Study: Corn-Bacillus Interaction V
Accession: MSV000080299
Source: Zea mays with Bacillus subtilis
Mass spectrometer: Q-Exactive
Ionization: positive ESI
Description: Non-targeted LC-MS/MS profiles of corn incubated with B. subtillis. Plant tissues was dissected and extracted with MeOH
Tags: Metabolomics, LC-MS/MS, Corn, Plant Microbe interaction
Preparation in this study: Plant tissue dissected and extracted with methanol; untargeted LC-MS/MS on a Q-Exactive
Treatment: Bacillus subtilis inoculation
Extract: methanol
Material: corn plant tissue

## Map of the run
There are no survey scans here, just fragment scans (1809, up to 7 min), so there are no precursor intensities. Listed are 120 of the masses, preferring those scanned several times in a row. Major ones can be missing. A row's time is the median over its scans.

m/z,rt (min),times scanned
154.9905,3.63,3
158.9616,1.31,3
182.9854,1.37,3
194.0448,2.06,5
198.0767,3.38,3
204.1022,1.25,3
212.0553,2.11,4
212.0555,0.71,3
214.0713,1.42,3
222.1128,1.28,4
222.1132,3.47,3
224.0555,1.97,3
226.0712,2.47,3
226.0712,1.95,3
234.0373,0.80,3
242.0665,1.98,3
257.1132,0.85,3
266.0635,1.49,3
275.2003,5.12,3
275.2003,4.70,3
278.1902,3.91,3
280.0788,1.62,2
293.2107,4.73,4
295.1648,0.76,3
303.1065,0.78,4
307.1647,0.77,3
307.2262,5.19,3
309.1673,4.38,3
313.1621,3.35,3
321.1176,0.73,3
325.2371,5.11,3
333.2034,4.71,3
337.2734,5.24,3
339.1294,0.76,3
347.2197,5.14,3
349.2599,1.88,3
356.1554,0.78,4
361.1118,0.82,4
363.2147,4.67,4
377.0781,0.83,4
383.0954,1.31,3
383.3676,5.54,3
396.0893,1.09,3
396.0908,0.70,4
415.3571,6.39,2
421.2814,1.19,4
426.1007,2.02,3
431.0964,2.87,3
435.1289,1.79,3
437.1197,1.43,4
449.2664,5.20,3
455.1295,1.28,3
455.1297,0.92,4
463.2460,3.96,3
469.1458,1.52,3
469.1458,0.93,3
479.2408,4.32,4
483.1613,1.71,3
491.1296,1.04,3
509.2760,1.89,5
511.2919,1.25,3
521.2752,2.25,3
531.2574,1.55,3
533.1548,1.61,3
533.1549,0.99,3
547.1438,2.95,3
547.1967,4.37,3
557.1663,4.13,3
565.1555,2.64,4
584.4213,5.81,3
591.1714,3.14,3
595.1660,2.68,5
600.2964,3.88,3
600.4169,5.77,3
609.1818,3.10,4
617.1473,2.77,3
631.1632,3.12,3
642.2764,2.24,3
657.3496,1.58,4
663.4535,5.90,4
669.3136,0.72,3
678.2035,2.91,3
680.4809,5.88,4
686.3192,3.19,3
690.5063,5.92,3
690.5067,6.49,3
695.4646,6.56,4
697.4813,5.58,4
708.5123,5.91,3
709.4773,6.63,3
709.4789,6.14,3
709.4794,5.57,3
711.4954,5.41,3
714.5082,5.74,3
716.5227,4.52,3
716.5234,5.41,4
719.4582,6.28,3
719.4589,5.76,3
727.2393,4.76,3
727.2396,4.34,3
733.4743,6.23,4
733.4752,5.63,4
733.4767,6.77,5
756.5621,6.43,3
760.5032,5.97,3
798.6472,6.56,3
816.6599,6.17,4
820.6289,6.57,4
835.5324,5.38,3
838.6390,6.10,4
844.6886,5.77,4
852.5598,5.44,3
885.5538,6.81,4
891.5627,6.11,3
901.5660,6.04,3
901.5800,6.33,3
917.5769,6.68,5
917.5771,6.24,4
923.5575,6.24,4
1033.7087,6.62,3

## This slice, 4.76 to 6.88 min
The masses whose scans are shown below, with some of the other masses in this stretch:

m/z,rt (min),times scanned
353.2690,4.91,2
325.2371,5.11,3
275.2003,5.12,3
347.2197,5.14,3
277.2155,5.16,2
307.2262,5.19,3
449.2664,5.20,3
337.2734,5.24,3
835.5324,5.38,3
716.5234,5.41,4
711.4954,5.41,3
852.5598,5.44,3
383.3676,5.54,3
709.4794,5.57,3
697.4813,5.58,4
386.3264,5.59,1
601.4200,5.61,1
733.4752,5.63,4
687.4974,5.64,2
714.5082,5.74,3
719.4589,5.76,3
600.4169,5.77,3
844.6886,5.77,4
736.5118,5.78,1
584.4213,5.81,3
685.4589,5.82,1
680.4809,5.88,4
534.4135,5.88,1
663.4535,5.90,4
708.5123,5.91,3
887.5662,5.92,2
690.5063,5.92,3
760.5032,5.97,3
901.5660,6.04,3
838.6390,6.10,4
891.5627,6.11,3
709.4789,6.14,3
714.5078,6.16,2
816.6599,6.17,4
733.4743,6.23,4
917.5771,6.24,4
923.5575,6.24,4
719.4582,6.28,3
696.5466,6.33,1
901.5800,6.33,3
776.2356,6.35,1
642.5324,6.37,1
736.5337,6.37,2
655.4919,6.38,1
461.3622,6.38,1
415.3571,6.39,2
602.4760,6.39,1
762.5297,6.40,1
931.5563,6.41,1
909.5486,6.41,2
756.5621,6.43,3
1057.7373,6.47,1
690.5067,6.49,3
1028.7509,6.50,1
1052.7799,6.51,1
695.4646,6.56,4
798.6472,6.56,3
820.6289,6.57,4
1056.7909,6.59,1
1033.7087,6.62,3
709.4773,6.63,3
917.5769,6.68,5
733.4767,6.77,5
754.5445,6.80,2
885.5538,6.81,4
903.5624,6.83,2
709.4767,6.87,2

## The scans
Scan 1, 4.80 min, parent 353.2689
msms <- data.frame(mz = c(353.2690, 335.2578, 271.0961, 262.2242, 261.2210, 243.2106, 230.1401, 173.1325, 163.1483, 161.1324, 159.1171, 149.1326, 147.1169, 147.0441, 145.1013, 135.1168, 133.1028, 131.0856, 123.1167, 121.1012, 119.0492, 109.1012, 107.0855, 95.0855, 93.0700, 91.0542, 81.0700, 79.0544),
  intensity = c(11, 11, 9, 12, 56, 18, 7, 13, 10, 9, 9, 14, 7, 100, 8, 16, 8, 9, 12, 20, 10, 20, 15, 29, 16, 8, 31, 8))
Ion C21H37O4+, likely [M+H]+ of C21H36O4; structure open. Estimated probability 0.94.
Peak formulas, by exact mass:
  m/z 79.0544 C6H7+
  m/z 81.0700 C6H9+
  m/z 91.0542 C7H7+
  m/z 93.0700 C7H9+
  m/z 95.0855 C7H11+
  m/z 107.0855 C8H11+
  m/z 109.1012 C8H13+
  m/z 119.0492 C8H7O+
  m/z 121.1012 C9H13+
  m/z 123.1167 C9H15+
  m/z 131.0856 C10H11+
  m/z 135.1168 C10H15+
  m/z 145.1013 C11H13+
  m/z 147.0441 C9H7O2+
  m/z 147.1169 C11H15+
  m/z 149.1326 C11H17+
  m/z 159.1171 C12H15+
  m/z 161.1324 C12H17+
  m/z 163.1483 C12H19+
  m/z 173.1325 C13H17+
  m/z 243.2106 C18H27+
  m/z 261.2210 C18H29O+ (loss of C3H8O3)
  m/z 335.2578 C21H35O3+ (loss of H2O)
  m/z 353.2690 C21H37O4+ precursor

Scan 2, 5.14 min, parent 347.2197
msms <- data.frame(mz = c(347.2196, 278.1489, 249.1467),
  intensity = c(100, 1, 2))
Tentative composition C19H32NaO4+. Estimated probability 0.78.
Peak formulas, by exact mass:
  m/z 249.1467 C13H22NaO3+ (loss of C6H10O)
  m/z 347.2196 C19H32NaO4+ precursor

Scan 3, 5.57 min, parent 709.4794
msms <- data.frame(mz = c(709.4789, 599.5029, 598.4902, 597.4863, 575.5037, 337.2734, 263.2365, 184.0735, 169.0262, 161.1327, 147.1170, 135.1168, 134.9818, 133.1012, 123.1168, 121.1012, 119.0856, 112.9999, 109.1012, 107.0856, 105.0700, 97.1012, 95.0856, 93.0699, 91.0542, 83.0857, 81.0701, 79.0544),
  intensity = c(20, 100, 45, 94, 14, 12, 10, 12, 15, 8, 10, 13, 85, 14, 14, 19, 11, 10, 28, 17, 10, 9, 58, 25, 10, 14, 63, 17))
Ion C38H71NaO8P+, likely [M+Na]+ of C38H71O8P; structure open. Estimated probability 0.94. Class: Glycerophospholipids.
Peak formulas, by exact mass:
  m/z 79.0544 C6H7+
  m/z 81.0701 C6H9+
  m/z 83.0857 C6H11+
  m/z 91.0542 C7H7+
  m/z 93.0699 C7H9+
  m/z 95.0856 C7H11+
  m/z 97.1012 C7H13+
  m/z 105.0700 C8H9+
  m/z 107.0856 C8H11+
  m/z 109.1012 C8H13+
  m/z 119.0856 C9H11+
  m/z 121.1012 C9H13+
  m/z 123.1168 C9H15+
  m/z 133.1012 C10H13+
  m/z 134.9818 CH5NaO4P+
  m/z 135.1168 C10H15+
  m/z 147.1170 C11H15+
  m/z 161.1327 C12H17+
  m/z 263.2365 C18H31O+
  m/z 599.5029 C37H68NaO4+
  m/z 709.4789 C38H71NaO8P+ precursor

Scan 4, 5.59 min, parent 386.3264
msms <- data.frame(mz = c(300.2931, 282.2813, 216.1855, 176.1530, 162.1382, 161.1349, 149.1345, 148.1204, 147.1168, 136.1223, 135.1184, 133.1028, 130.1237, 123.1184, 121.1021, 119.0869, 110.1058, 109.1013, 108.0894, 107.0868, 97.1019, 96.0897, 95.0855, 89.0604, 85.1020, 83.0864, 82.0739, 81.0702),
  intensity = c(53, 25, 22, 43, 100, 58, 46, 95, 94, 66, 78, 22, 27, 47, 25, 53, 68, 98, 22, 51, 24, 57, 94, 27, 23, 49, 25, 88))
The ion is C22H44NO4+.

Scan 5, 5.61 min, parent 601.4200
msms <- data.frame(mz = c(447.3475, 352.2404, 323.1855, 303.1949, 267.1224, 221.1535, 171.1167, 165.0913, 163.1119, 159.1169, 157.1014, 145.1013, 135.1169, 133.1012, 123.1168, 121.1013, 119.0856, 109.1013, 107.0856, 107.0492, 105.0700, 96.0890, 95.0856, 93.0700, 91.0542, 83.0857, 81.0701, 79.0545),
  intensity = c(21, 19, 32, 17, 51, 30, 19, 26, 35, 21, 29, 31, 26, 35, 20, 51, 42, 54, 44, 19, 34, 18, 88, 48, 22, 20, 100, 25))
Small ions: 171.1167 C13H15+, 163.1119 C11H15O+, 159.1169 C12H15+, 157.1014 C12H13+, 145.1013 C11H13+, 135.1169 C10H15+, 133.1012 C10H13+, 123.1168 C9H15+, 121.1013 C9H13+, 119.0856 C9H11+, 109.1013 C8H13+, 107.0856 C8H11+, 105.0700 C8H9+, 95.0856 C7H11+, 93.0700 C7H9+, 91.0542 C7H7+, 83.0857 C6H11+, 81.0701 C6H9+, 79.0545 C6H7+. Tentative formulas, best first: C35H57N2O6+ 0.16. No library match.

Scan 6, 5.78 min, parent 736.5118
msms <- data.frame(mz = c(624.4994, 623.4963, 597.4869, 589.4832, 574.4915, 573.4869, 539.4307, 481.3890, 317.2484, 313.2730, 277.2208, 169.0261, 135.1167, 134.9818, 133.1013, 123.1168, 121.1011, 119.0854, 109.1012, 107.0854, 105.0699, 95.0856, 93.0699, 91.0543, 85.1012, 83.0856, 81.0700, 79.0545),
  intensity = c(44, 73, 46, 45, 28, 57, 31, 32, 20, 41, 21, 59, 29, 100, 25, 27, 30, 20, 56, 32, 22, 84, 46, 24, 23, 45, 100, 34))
Small ions: 135.1167 C10H15+, 133.1013 C10H13+, 123.1168 C9H15+, 121.1011 C9H13+, 119.0854 C9H11+, 109.1012 C8H13+, 107.0854 C8H11+, 105.0699 C8H9+, 95.0856 C7H11+, 93.0699 C7H9+, 91.0543 C7H7+, 85.1012 C6H13+, 83.0856 C6H11+, 81.0700 C6H9+, 79.0545 C6H7+. Formula: undetermined. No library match.

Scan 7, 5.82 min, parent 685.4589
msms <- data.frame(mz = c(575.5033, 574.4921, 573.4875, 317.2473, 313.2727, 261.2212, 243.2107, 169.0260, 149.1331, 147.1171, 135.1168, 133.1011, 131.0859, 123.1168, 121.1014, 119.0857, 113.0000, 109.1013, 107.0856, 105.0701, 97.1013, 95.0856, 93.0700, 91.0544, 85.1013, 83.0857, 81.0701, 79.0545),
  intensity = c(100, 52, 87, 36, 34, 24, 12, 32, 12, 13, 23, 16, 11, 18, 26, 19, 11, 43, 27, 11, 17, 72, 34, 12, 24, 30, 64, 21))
Small ions: 149.1331 C11H17+, 147.1171 C11H15+, 135.1168 C10H15+, 133.1011 C10H13+, 131.0859 C10H11+, 123.1168 C9H15+, 121.1014 C9H13+, 119.0857 C9H11+, 109.1013 C8H13+, 107.0856 C8H11+, 105.0701 C8H9+, 97.1013 C7H13+, 95.0856 C7H11+, 93.0700 C7H9+, 91.0544 C7H7+, 85.1013 C6H13+, 83.0857 C6H11+, 81.0701 C6H9+, 79.0545 C6H7+. Formula: undetermined. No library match.

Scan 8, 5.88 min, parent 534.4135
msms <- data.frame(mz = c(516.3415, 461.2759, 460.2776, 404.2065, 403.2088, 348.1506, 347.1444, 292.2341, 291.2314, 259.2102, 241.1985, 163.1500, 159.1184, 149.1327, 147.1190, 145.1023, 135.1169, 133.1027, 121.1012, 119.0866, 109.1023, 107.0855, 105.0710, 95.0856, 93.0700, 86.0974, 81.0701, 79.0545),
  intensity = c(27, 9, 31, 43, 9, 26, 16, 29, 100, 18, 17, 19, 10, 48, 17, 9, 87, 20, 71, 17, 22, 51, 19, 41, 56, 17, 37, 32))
Tentative composition C32H56NO5+.
Peak formulas, by exact mass:
  m/z 79.0545 C6H7+
  m/z 81.0701 C6H9+
  m/z 93.0700 C7H9+
  m/z 95.0856 C7H11+
  m/z 107.0855 C8H11+
  m/z 121.1012 C9H13+
  m/z 135.1169 C10H15+
  m/z 149.1327 C11H17+
  m/z 291.2314 C19H31O2+

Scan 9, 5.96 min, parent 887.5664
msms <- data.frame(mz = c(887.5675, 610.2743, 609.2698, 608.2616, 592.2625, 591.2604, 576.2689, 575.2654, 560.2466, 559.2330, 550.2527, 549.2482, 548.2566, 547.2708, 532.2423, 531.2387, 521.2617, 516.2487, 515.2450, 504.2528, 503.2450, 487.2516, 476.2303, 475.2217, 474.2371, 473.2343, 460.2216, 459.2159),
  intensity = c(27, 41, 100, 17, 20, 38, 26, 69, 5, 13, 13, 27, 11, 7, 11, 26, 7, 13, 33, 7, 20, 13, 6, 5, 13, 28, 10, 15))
Tentative composition C55H75N4O6+. Estimated probability 0.56.
Peak formulas, by exact mass:
  m/z 460.2216 C27H30N3O4+
  m/z 475.2217 C28H31N2O5+
  m/z 487.2516 C32H31N4O+
  m/z 504.2528 C34H34NO3+
  m/z 521.2617 C30H37N2O6+
  m/z 531.2387 C33H31N4O3+
  m/z 547.2708 C34H35N4O3+
  m/z 548.2566 C34H34N3O4+
  m/z 549.2482 C33H33N4O4+
  m/z 559.2330 C34H31N4O4+
  m/z 560.2466 C36H34NO5+
  m/z 575.2654 C35H35N4O4+
  m/z 591.2604 C35H35N4O5+
  m/z 608.2616 C35H36N4O6+•
  m/z 609.2698 C35H37N4O6+
  m/z 887.5675 C55H75N4O6+ precursor

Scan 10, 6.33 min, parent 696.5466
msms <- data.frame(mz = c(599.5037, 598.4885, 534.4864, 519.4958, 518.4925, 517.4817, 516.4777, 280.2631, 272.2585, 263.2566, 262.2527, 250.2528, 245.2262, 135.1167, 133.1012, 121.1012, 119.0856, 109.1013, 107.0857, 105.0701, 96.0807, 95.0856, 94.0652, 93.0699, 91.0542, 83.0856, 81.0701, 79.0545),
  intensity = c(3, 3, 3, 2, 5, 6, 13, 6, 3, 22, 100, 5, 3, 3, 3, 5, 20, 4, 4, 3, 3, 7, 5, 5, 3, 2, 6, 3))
Tentatively the lipid HexCer 34:3;O2 (C40H73NO8, [M+H]+). Estimated probability 0.55.
Peak formulas, by exact mass:
  m/z 81.0701 C6H9+
  m/z 93.0699 C7H9+
  m/z 94.0652 C6H8N+
  m/z 95.0856 C7H11+
  m/z 119.0856 C9H11+
  m/z 121.1012 C9H13+
  m/z 250.2528 C17H32N+
  m/z 262.2527 C18H32N+
  m/z 280.2631 C18H34NO+
  m/z 516.4777 C34H62NO2+
  m/z 518.4925 C34H64NO2+

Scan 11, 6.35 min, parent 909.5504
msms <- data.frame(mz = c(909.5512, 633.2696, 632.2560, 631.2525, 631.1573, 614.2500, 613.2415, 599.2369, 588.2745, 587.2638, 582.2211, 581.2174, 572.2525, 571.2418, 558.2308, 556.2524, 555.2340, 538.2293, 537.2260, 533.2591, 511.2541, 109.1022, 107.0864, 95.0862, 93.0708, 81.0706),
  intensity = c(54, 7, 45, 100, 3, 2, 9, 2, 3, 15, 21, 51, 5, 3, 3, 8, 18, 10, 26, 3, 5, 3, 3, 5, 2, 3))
Tentative composition C55H74N4NaO6+. This ion alone may not settle the call. Estimated probability 0.70.
Peak formulas, by exact mass:
  m/z 95.0862 C7H11+
  m/z 581.2174 C34H30N4NaO4+
  m/z 613.2415 C35H34N4NaO5+
  m/z 909.5512 C55H74N4NaO6+ precursor

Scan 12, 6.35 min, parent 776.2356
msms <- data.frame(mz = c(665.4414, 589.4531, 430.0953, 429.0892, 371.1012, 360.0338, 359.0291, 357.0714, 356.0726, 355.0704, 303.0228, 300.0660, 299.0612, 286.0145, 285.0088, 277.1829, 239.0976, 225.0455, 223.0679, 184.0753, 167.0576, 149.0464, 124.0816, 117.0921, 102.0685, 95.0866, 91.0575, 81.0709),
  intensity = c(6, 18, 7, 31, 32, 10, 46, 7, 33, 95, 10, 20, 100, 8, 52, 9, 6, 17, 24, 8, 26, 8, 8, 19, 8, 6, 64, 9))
Reads as siloxane background ion. Estimated probability 0.95.

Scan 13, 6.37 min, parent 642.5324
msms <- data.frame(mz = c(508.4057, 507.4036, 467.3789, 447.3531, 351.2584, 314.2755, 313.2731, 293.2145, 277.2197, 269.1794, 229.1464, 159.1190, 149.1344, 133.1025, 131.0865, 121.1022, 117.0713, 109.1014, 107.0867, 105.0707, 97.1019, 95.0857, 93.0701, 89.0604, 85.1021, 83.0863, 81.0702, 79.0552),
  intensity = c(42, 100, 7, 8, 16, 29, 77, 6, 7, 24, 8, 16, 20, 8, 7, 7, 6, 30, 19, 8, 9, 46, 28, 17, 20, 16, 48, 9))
Tentative composition C37H72NO7+. Estimated probability 0.51.
Peak formulas, by exact mass:
  m/z 79.0552 C6H7+
  m/z 81.0702 C6H9+
  m/z 83.0863 C6H11+
  m/z 85.1021 C6H13+
  m/z 93.0701 C7H9+
  m/z 95.0857 C7H11+
  m/z 97.1019 C7H13+
  m/z 105.0707 C8H9+
  m/z 109.1014 C8H13+
  m/z 121.1022 C9H13+
  m/z 131.0865 C10H11+
  m/z 313.2731 C19H37O3+

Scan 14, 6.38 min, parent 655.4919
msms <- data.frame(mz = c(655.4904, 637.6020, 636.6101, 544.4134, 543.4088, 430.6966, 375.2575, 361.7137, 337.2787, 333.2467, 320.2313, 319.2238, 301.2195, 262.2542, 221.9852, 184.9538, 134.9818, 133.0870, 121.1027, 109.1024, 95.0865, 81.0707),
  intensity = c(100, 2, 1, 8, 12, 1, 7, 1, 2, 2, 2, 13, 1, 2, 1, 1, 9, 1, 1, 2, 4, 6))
Tentative composition C39H68NaO6+. A better scan would help confirm this.

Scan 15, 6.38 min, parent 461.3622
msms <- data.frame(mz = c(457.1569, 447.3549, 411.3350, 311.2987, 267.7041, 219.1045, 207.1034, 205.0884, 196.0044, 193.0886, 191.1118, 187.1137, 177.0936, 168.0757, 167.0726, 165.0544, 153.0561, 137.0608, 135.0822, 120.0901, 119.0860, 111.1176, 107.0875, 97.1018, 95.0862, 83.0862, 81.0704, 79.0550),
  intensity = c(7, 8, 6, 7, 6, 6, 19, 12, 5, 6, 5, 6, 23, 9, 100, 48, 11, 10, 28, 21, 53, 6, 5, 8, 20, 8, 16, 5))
Tentative composition C29H49O4+. Some main peaks are unassigned, so the spectrum may be mixed.

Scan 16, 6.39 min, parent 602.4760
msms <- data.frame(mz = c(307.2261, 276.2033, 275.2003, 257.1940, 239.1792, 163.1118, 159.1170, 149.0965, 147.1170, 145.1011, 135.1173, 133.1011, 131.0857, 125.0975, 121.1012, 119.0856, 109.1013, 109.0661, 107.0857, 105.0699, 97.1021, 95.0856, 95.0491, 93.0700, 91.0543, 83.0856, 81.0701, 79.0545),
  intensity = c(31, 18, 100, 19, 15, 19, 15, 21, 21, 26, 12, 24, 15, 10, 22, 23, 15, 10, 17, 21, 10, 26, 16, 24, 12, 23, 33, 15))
Tentative composition C37H64NO5+. Estimated probability 0.56.
Peak formulas, by exact mass:
  m/z 79.0545 C6H7+
  m/z 81.0701 C6H9+
  m/z 83.0856 C6H11+
  m/z 91.0543 C7H7+
  m/z 93.0700 C7H9+
  m/z 95.0491 C6H7O+
  m/z 95.0856 C7H11+
  m/z 97.1021 C7H13+
  m/z 105.0699 C8H9+
  m/z 107.0857 C8H11+
  m/z 109.1013 C8H13+
  m/z 119.0856 C9H11+
  m/z 121.1012 C9H13+
  m/z 131.0857 C10H11+
  m/z 133.1011 C10H13+
  m/z 135.1173 C10H15+
  m/z 145.1011 C11H13+
  m/z 147.1170 C11H15+
  m/z 149.0965 C10H13O+
  m/z 159.1170 C12H15+
  m/z 163.1118 C11H15O+
  m/z 239.1792 C18H23+
  m/z 275.2003 C18H27O2+
  m/z 307.2261 C19H31O3+

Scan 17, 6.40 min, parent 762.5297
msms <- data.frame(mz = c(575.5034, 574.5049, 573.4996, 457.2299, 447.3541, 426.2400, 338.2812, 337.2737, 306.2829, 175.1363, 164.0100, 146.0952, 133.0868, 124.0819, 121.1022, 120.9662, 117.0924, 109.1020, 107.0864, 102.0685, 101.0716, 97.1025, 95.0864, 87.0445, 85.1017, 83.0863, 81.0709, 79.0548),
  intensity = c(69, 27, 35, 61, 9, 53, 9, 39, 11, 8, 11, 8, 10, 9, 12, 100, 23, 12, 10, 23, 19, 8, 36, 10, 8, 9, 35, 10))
Tentative composition C40H77NO10P+. Estimated probability 0.58.
Peak formulas, by exact mass:
  m/z 79.0548 C6H7+
  m/z 81.0709 C6H9+
  m/z 83.0863 C6H11+
  m/z 85.1017 C6H13+
  m/z 87.0445 C4H7O2+
  m/z 95.0864 C7H11+
  m/z 107.0864 C8H11+
  m/z 109.1020 C8H13+
  m/z 121.1022 C9H13+
  m/z 164.0100 C4H7NO4P+
  m/z 337.2737 C21H37O3+
  m/z 338.2812 C17H41NO3P+
  m/z 573.4996 C34H70O4P+
  m/z 574.5049 C33H68NO6+
  m/z 575.5034 C37H67O4+

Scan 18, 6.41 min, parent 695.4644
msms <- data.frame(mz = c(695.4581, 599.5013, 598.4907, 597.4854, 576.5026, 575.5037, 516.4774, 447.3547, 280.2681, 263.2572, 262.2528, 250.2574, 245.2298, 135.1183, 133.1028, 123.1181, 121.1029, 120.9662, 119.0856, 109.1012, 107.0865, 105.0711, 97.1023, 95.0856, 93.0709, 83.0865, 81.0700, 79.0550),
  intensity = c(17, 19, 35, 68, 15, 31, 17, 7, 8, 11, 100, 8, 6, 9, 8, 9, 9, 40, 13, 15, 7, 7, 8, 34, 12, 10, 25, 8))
Tentative composition C37H69NaO8P+. Estimated probability 0.59.
Peak formulas, by exact mass:
  m/z 79.0550 C6H7+
  m/z 81.0700 C6H9+
  m/z 83.0865 C6H11+
  m/z 95.0856 C7H11+
  m/z 107.0865 C8H11+
  m/z 109.1012 C8H13+
  m/z 119.0856 C9H11+
  m/z 575.5037 C35H68NaO4+
  m/z 597.4854 C37H66NaO4+ (loss of H3PO4)
  m/z 598.4907 C37H67NaO4+•
  m/z 599.5013 C37H68NaO4+ (loss of HO4P)
  m/z 695.4581 C37H69NaO8P+ precursor

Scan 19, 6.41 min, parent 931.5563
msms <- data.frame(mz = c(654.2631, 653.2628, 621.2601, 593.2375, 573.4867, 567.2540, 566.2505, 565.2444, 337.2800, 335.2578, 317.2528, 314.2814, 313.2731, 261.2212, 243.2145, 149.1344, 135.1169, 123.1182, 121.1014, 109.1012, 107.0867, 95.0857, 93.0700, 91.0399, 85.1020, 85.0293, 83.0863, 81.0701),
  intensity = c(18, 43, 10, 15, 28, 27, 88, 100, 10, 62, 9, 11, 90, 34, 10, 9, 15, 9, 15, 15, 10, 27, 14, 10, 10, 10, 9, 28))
Small ions: 135.1169 C10H15+, 121.1014 C9H13+, 109.1012 C8H13+, 95.0857 C7H11+, 93.0700 C7H9+, 91.0399 C3H7O3+, 85.1020 C6H13+, 85.0293 C4H5O2+, 83.0863 C6H11+, 81.0701 C6H9+. Formula: undetermined. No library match.

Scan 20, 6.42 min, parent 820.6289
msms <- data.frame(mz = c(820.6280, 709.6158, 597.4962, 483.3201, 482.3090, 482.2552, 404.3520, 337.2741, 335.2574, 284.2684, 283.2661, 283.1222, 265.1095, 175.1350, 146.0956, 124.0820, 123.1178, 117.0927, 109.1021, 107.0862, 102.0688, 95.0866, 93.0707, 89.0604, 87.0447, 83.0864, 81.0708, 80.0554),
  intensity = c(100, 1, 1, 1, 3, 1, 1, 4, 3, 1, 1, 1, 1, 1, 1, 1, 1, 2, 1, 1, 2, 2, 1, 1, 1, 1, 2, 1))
Probably HexCer 40:2;O3, C46H87NO9, as [M+Na]+. This ion alone may not settle the call. Estimated probability 0.88.
Peak formulas, by exact mass:
  m/z 81.0708 C6H9+
  m/z 83.0864 C6H11+
  m/z 87.0447 C4H7O2+
  m/z 93.0707 C7H9+
  m/z 107.0862 C8H11+
  m/z 109.1021 C8H13+
  m/z 123.1178 C9H15+
  m/z 146.0956 C10H12N+
  m/z 175.1350 C12H17N+•
  m/z 265.1095 C17H15NO2+•
  m/z 337.2741 C21H37O3+
  m/z 483.3201 C26H45NO7+•
  m/z 820.6280 C46H87NNaO9+ precursor

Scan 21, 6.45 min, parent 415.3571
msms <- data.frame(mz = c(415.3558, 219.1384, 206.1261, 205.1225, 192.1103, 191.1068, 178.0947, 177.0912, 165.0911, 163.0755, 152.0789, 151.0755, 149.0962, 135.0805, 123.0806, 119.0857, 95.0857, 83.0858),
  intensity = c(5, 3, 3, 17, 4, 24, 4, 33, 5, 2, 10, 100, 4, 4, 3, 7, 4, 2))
Tentative composition C28H47O2+. Estimated probability 0.87. Class: Prenol lipids.
Peak formulas, by exact mass:
  m/z 119.0857 C9H11+
  m/z 135.0805 C9H11O+
  m/z 151.0755 C9H11O2+
  m/z 165.0911 C10H13O2+
  m/z 177.0912 C11H13O2+
  m/z 191.1068 C12H15O2+
  m/z 205.1225 C13H17O2+
  m/z 415.3558 C28H47O2+ precursor
Chance of each structure for C28H46O2 [M+H]+:
  0.28 CC(C)=CCCC(C)CCCC(C)CCCC1(C)CCc2cc(O)c(C)c(C)c2O1
  0.13 CC(C)=CCCC(C)CCCC(C)CCCC1(C)CCc2c(C)c(O)cc(C)c2O1
  0.59 other

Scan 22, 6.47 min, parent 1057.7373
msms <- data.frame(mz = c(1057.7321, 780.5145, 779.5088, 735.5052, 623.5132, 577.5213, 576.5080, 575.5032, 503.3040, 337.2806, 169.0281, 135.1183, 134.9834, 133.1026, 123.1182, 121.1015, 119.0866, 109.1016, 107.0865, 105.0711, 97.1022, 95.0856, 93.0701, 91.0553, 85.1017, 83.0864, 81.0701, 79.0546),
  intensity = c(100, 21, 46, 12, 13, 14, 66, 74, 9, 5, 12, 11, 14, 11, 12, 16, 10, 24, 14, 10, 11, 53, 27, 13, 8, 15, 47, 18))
Small ions: 121.1015 C9H13+, 109.1016 C8H13+, 95.0856 C7H11+, 93.0701 C7H9+, 85.1017 C6H13+, 83.0864 C6H11+, 81.0701 C6H9+, 79.0546 C6H7+. Formula: undetermined. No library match.

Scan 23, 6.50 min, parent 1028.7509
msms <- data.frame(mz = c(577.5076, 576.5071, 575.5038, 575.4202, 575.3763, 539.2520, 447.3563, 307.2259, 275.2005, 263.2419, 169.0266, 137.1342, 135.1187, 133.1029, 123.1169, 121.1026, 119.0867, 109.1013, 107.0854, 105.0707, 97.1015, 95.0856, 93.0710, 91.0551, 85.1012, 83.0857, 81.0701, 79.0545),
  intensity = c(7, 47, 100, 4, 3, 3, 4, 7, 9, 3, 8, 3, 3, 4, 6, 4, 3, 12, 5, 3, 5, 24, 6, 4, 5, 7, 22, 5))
Small ions: 123.1169 C9H15+, 109.1013 C8H13+, 107.0854 C8H11+, 95.0856 C7H11+, 85.1012 C6H13+, 83.0857 C6H11+, 81.0701 C6H9+. Formula: undetermined. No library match.

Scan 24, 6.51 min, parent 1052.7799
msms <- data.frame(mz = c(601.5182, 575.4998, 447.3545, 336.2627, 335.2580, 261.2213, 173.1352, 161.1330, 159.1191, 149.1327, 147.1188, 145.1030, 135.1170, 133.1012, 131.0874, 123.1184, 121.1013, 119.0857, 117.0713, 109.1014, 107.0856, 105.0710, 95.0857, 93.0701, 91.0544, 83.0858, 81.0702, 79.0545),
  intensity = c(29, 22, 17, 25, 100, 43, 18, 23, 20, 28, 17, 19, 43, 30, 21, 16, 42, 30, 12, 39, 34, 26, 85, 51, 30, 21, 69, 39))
Small ions: 161.1330 C12H17+, 149.1327 C11H17+, 135.1170 C10H15+, 133.1012 C10H13+, 121.1013 C9H13+, 119.0857 C9H11+, 109.1014 C8H13+, 107.0856 C8H11+, 95.0857 C7H11+, 93.0701 C7H9+, 91.0544 C7H7+, 83.0858 C6H11+, 81.0702 C6H9+, 79.0545 C6H7+. Formula: undetermined. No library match.

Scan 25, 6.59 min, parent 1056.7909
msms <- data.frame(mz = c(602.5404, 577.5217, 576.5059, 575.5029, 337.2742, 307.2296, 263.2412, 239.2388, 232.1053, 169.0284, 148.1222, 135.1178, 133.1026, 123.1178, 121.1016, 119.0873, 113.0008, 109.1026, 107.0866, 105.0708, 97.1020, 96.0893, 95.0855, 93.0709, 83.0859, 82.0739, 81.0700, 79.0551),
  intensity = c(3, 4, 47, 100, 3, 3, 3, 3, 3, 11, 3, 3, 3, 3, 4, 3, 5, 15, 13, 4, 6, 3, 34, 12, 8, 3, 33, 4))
Small ions: 97.1020 C7H13+, 95.0855 C7H11+, 83.0859 C6H11+, 81.0700 C6H9+. Formula: undetermined. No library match.

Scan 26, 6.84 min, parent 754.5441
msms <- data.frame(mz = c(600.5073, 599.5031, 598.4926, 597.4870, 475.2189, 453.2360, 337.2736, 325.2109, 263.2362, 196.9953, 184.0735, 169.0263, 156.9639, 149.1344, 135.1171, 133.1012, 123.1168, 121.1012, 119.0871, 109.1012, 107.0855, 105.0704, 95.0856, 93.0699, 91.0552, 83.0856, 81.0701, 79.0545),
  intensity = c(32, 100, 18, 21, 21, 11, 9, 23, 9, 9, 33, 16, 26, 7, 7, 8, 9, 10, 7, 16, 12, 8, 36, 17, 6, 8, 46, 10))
Small ions: 135.1171 C10H15+, 133.1012 C10H13+, 123.1168 C9H15+, 121.1012 C9H13+, 109.1012 C8H13+, 107.0855 C8H11+, 105.0704 C8H9+, 95.0856 C7H11+, 93.0699 C7H9+, 91.0552 C7H7+, 83.0856 C6H11+, 81.0701 C6H9+, 79.0545 C6H7+. Tentative formulas, best first: C40H77NNaO10+ 0.19. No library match.

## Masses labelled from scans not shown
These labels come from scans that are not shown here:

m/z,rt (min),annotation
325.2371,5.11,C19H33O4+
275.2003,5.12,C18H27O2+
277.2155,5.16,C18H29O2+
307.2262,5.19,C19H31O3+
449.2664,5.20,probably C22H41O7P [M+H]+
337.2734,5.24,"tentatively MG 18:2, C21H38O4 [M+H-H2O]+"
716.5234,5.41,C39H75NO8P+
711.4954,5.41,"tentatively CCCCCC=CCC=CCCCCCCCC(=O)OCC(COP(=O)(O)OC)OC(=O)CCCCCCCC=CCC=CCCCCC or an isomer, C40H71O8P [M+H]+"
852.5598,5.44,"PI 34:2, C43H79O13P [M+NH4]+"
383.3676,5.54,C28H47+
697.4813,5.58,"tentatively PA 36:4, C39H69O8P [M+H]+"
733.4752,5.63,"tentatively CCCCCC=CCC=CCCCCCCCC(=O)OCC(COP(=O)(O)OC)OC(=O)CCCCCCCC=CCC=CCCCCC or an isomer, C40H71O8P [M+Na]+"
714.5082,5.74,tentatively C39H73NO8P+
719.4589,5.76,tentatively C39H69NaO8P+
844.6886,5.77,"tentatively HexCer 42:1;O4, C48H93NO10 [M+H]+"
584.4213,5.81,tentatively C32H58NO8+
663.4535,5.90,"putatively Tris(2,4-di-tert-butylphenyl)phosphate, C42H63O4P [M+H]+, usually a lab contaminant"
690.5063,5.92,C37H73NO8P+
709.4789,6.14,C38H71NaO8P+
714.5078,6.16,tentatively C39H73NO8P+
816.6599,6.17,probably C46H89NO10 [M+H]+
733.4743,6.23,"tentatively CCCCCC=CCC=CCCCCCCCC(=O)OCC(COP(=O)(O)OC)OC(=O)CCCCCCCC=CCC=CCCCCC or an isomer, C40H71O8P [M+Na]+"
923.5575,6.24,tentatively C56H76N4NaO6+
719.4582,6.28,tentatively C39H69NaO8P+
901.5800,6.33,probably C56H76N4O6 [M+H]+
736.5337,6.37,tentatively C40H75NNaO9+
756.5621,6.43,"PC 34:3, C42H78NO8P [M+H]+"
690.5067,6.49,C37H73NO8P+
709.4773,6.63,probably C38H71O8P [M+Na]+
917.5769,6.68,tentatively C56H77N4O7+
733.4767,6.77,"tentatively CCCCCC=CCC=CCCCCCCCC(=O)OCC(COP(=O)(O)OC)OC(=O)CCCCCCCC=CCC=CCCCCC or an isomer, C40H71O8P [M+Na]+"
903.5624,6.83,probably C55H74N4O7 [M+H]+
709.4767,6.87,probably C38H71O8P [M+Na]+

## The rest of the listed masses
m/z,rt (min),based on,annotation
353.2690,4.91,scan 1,probably C21H36O4 [M+H]+
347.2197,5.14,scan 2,tentatively C19H32NaO4+
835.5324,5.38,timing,probably [M+H]+ of the molecule that gives 852.5598 (PI 34:2)
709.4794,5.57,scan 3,probably C38H71O8P [M+Na]+
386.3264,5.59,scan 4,probably C22H44NO4+
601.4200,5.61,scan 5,unknown
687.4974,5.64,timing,probably [M+H]+ of the molecule that gives 709.4794 (C38H71O8P)
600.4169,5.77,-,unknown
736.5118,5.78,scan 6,unknown
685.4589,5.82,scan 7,unknown
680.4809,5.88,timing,"probably [M+NH4]+ of the molecule that gives 663.4535 (putatively Tris(2,4-di-tert-butylphenyl)phosphate), usually a lab contaminant"
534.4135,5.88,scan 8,tentatively C32H56NO5+
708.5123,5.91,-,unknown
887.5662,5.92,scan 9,tentatively C55H75N4O6+
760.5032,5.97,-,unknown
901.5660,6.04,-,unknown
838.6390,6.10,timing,probably [M+Na]+ of the molecule that gives 816.6599 (C46H89NO10)
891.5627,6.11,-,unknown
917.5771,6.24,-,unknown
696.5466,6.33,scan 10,"tentatively HexCer 34:3;O2, C40H73NO8 [M+H]+"
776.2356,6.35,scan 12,probably a siloxane background ion
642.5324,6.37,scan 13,tentatively C37H72NO7+
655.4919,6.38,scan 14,tentatively C39H68NaO6+
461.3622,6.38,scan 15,tentatively C29H49O4+ (the spectrum may be mixed)
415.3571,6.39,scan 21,tentatively C28H47O2+
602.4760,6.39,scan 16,tentatively C37H64NO5+
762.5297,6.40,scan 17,tentatively C40H77NO10P+
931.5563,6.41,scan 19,unknown
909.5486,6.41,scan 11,tentatively C55H74N4NaO6+
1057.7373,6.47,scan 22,unknown
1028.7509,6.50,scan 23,unknown
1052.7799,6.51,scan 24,unknown
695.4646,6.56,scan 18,tentatively C37H69NaO8P+
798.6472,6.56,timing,probably [M+H]+ of the molecule that gives 820.6289 (likely HexCer 40:2;O3)
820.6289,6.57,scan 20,"likely HexCer 40:2;O3, C46H87NO9 [M+Na]+"
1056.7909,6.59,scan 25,unknown
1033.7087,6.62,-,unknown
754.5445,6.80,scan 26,unknown
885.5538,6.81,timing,probably [M+H-H2O]+ of the molecule that gives 903.5624 (C55H74N4O7)

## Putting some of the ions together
- At 5.44 min, 2 masses probably come from one molecule, PI 34:2 (C43H79O13P): 852.5598 [M+NH4]+ and 835.5324 [M+H]+.
- At 5.57 min, 2 masses probably come from one molecule, C38H71O8P: 709.4794 [M+Na]+ and 687.4974 [M+H]+.
- At 5.90 min, 2 masses probably come from one molecule, putatively Tris(2,4-di-tert-butylphenyl)phosphate (C42H63O4P), usually a lab contaminant: 663.4535 [M+H]+ and 680.4809 [M+NH4]+.
- At 6.17 min, 2 masses probably come from one molecule, C46H89NO10: 816.6599 [M+H]+ and 838.6390 [M+Na]+.
- At 6.57 min, 2 masses probably come from one molecule, likely HexCer 40:2;O3 (C46H87NO9): 820.6289 [M+Na]+ and 798.6472 [M+H]+.
- At 6.83 min, 2 masses probably come from one molecule, C55H74N4O7: 903.5624 [M+H]+ and 885.5538 [M+H-H2O]+.